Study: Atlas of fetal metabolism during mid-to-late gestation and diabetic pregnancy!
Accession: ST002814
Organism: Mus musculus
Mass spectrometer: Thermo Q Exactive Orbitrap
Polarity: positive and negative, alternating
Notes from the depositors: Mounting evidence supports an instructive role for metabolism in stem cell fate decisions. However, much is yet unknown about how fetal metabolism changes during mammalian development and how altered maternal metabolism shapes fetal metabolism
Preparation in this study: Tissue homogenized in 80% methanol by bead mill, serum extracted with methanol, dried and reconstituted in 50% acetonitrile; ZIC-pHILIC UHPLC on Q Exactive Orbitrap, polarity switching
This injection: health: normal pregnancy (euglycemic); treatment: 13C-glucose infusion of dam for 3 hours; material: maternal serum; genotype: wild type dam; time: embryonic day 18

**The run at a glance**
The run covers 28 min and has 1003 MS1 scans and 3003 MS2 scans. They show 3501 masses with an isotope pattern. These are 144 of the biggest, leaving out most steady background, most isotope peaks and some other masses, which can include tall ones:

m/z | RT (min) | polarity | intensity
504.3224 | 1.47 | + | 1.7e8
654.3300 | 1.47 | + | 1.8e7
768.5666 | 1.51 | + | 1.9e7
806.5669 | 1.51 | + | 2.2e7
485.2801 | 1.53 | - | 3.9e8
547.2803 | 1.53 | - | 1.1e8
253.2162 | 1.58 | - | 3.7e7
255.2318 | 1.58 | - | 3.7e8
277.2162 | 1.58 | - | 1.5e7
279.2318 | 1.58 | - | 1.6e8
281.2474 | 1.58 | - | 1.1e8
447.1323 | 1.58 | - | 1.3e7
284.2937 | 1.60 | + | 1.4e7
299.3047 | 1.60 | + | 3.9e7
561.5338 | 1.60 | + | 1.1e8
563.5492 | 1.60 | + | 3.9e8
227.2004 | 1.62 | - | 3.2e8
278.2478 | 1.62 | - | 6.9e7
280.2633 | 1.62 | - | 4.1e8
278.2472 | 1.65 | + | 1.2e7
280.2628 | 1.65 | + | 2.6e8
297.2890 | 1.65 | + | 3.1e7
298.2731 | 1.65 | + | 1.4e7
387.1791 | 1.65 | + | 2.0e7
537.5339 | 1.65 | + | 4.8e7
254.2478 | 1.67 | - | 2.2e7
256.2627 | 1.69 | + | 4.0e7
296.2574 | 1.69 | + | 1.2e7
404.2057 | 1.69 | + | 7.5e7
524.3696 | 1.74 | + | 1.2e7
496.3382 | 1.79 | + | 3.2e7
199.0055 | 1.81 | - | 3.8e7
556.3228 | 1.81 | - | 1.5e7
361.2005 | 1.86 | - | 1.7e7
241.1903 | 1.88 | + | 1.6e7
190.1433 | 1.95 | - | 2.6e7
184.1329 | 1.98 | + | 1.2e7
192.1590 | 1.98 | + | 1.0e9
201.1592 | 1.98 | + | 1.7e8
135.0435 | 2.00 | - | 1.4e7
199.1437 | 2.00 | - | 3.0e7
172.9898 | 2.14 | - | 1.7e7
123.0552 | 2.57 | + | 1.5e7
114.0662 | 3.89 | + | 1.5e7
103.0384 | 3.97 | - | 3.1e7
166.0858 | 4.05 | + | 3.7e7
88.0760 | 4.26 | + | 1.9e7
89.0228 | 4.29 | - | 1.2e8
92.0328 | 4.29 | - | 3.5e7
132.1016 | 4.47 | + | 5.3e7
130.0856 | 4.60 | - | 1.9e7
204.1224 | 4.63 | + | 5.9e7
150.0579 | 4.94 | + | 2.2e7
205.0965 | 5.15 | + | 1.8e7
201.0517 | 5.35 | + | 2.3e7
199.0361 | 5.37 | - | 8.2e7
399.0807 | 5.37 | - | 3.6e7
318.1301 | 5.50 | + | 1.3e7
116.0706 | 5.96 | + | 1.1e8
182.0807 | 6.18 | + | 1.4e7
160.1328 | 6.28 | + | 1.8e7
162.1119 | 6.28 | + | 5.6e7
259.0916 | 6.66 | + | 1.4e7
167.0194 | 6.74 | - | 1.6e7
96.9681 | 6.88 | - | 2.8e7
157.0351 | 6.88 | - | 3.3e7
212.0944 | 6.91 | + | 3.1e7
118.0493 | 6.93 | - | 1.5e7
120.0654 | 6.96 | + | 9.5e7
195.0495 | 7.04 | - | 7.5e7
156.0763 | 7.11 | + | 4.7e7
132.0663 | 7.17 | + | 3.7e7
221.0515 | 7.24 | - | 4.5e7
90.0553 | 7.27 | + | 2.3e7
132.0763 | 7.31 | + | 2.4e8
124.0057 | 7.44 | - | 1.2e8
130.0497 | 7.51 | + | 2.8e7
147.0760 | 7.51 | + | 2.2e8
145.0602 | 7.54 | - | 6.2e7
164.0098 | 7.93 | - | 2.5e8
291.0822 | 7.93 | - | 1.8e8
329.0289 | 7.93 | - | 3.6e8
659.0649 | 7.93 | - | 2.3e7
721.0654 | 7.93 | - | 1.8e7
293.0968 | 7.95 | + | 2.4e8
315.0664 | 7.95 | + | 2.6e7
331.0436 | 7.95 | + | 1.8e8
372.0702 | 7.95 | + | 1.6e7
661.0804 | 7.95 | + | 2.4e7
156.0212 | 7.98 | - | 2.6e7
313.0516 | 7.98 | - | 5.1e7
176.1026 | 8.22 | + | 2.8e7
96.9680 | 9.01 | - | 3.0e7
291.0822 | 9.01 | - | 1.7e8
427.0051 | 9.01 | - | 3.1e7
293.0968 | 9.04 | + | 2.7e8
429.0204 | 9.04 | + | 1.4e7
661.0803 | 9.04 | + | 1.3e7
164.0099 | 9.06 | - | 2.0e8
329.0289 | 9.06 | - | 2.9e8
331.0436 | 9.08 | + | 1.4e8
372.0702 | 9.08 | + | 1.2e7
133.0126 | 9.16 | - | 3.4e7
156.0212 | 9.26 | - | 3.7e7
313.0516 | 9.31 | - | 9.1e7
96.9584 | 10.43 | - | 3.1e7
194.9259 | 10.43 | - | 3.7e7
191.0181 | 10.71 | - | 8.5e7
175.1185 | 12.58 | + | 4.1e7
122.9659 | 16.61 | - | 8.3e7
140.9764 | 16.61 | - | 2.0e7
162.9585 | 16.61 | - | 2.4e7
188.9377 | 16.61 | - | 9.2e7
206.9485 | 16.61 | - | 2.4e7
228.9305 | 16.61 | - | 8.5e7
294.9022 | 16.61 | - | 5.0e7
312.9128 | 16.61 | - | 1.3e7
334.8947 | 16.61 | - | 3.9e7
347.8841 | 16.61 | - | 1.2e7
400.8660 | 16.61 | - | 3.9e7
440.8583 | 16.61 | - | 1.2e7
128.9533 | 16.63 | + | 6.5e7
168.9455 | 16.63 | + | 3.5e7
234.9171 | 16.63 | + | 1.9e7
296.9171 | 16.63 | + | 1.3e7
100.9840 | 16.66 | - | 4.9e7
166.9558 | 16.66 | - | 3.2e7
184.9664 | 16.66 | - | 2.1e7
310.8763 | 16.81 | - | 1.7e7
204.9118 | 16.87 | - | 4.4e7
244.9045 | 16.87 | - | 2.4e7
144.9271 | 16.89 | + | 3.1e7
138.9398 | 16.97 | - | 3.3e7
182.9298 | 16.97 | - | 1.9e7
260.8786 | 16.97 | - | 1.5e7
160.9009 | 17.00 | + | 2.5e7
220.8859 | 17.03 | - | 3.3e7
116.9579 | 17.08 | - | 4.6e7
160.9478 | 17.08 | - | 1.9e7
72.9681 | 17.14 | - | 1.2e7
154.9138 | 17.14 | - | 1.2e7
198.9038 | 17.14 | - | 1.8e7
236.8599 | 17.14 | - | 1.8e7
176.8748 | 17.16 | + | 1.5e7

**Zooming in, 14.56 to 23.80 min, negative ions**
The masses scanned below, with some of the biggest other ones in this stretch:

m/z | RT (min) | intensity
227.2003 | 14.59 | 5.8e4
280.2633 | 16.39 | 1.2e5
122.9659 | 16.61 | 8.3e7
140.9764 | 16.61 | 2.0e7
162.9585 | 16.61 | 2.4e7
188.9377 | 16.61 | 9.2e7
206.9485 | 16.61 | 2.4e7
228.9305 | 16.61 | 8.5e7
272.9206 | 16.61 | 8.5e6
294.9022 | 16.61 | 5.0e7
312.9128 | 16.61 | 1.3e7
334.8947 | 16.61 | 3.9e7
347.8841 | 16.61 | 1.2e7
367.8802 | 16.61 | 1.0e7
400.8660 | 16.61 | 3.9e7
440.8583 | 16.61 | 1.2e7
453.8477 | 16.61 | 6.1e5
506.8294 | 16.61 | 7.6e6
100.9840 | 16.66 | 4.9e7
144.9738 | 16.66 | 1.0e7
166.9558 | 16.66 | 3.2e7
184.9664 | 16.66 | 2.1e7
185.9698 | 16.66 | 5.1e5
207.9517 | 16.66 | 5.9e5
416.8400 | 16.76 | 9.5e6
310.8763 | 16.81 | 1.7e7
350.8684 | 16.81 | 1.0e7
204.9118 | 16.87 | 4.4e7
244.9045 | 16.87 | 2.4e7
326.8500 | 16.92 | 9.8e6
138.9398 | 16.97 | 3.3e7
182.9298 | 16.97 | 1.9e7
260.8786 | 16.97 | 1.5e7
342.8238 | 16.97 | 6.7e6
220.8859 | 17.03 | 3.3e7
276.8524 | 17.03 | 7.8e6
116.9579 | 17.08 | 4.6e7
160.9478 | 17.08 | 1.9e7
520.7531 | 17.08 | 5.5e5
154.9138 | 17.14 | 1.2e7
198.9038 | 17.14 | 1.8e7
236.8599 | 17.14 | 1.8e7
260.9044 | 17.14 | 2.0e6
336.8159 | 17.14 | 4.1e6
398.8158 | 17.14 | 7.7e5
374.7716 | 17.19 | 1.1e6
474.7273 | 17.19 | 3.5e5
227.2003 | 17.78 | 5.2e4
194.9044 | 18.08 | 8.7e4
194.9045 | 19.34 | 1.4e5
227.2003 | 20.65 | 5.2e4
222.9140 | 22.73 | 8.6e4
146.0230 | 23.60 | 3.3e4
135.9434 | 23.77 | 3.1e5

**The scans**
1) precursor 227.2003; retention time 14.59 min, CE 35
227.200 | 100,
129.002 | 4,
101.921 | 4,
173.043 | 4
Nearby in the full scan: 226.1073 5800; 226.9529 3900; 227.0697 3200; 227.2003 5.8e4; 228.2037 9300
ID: Best ion formula, uncertain: C14H27O2-.

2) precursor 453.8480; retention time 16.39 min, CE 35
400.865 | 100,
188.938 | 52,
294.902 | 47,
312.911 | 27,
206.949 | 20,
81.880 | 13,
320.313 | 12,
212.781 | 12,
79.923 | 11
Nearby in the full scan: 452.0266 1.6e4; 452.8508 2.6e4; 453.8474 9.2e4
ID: Reads as inorganic or metal-containing ion. (p = 0.80)

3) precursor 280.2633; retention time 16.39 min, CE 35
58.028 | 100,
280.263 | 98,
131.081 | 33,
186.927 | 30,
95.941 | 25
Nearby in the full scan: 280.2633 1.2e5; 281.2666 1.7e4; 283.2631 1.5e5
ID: Best ion formula, uncertain: C18H34NO-. Some main peaks are unassigned, so the spectrum may be mixed.

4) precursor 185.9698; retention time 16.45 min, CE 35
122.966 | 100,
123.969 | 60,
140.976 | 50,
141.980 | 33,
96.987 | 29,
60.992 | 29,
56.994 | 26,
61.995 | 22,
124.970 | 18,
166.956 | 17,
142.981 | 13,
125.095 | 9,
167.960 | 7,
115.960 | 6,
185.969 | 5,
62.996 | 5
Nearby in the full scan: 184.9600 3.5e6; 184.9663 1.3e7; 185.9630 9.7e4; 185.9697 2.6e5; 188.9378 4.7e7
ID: Reads as inorganic or metal-containing ion. (p = 0.80)

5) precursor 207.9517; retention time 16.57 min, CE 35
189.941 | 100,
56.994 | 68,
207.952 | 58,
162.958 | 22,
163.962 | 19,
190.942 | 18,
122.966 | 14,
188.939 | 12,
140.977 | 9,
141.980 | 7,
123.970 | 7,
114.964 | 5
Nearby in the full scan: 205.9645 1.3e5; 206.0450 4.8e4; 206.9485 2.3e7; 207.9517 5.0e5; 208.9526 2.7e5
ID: Reads as inorganic or metal-containing ion. (p = 0.80)

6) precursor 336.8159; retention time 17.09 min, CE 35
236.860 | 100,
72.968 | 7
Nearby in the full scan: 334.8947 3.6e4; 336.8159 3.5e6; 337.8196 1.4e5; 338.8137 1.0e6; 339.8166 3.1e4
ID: Reads as inorganic or metal-containing ion. (p = 0.80)

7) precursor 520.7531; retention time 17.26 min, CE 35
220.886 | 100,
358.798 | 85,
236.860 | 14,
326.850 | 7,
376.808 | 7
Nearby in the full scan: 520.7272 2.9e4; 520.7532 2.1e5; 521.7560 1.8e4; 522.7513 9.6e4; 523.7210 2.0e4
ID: Reads as inorganic or metal-containing ion. (p = 0.80)

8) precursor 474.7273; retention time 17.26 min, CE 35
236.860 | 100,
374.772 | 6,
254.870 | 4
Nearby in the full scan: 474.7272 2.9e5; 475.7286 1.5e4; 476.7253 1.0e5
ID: Reads as inorganic or metal-containing ion. A better scan would help confirm this. (p = 0.78)

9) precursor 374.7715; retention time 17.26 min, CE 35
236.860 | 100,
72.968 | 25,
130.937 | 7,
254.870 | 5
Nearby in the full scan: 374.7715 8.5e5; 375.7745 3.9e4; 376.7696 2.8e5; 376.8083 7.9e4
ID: Reads as inorganic or metal-containing ion. (p = 0.80)

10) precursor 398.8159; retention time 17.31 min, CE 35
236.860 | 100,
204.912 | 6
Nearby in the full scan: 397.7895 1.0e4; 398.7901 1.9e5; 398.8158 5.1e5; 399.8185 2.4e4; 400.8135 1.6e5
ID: Reads as inorganic or metal-containing ion. (p = 0.80)

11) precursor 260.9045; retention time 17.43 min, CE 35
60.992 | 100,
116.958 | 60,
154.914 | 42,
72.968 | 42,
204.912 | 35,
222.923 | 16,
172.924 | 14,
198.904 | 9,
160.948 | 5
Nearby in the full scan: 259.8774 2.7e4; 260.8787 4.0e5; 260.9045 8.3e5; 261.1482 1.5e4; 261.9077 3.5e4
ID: Reads as inorganic or metal-containing ion. (p = 0.80)

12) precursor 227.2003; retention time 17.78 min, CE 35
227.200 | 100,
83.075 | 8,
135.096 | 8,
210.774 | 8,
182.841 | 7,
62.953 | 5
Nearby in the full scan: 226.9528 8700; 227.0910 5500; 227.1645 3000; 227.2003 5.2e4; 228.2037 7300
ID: Best ion formula, uncertain: C14H27O2-.

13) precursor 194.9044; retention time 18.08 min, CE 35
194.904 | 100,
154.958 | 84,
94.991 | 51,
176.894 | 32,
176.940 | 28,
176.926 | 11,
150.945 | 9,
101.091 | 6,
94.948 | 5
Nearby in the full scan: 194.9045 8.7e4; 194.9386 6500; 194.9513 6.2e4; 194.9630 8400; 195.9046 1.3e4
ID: Reads as inorganic or metal-containing ion. (p = 0.80)

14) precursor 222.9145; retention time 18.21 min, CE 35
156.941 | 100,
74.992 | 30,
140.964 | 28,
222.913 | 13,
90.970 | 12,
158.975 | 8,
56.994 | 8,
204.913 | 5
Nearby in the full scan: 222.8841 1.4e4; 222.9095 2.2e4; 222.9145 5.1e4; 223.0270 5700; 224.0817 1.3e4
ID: Reads as inorganic or metal-containing ion. (p = 0.80) The spectrum may be mixed.

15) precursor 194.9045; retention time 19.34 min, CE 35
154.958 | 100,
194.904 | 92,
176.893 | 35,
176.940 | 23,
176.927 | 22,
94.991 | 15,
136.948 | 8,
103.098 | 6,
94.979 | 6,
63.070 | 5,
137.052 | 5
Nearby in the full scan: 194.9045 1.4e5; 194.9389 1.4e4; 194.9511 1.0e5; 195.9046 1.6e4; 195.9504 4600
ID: Reads as inorganic or metal-containing ion. (p = 0.80)

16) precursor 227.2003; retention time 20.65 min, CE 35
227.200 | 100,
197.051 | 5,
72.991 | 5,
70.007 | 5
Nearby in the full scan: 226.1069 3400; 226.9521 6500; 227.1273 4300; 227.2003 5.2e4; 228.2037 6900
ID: Best ion formula, uncertain: C14H27O2-.

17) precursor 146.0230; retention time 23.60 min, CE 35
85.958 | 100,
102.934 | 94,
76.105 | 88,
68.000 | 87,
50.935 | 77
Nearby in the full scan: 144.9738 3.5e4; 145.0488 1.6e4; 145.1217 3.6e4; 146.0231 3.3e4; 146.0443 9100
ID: Reads as inorganic or metal-containing ion. (p = 0.65)

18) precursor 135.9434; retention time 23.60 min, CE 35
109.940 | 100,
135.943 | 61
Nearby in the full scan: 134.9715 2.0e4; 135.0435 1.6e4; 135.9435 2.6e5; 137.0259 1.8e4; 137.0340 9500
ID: Reads as inorganic or metal-containing ion. (p = 0.65)

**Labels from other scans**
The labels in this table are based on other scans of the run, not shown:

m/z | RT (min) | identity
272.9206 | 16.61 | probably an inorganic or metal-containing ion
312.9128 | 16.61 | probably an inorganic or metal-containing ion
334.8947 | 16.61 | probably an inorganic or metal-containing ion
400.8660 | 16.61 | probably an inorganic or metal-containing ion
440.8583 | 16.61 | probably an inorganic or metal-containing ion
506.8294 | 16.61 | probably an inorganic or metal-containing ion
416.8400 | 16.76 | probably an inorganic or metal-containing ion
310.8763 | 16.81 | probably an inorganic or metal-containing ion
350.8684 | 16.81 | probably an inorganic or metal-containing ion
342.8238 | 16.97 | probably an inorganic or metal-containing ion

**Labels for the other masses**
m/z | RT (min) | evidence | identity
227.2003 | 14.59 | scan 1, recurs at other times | tentatively C14H27O2- (perhaps background, or a peak's tail)
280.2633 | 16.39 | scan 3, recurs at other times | tentatively C18H34NO- (the spectrum may be mixed) (perhaps background, or a peak's tail)
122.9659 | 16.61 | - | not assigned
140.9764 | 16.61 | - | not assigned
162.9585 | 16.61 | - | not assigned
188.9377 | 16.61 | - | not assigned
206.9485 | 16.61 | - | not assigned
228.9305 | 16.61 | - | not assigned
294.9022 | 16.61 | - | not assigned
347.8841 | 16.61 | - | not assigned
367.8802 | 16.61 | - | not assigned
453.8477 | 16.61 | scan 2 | probably an inorganic or metal-containing ion
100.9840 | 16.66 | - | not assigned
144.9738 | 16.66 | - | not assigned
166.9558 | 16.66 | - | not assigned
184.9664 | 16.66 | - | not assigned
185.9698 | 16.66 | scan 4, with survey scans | probably an isotope peak of 184.9664
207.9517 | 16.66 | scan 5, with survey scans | probably an isotope peak of 206.9485
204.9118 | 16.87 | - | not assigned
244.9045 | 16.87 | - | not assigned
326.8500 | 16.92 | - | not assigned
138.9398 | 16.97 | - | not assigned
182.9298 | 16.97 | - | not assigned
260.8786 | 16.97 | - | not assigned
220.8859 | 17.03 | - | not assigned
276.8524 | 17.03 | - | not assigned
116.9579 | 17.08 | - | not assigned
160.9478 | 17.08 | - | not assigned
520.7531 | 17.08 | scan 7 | probably an inorganic or metal-containing ion
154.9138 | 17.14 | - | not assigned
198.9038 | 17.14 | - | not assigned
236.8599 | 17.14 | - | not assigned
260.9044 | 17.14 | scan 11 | probably an inorganic or metal-containing ion
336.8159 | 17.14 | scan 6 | probably an inorganic or metal-containing ion
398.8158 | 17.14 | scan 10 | probably an inorganic or metal-containing ion
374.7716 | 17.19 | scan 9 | probably an inorganic or metal-containing ion
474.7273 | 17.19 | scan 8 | probably an inorganic or metal-containing ion
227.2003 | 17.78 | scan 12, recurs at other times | tentatively C14H27O2- (perhaps background, or a peak's tail)
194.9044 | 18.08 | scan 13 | probably an inorganic or metal-containing ion
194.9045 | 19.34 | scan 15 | probably an inorganic or metal-containing ion
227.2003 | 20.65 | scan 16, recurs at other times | tentatively C14H27O2- (perhaps background, or a peak's tail)
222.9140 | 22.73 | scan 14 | probably an inorganic or metal-containing ion
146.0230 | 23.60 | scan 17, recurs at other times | probably an inorganic or metal-containing ion (perhaps background, or a peak's tail)
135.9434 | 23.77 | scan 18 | probably an inorganic or metal-containing ion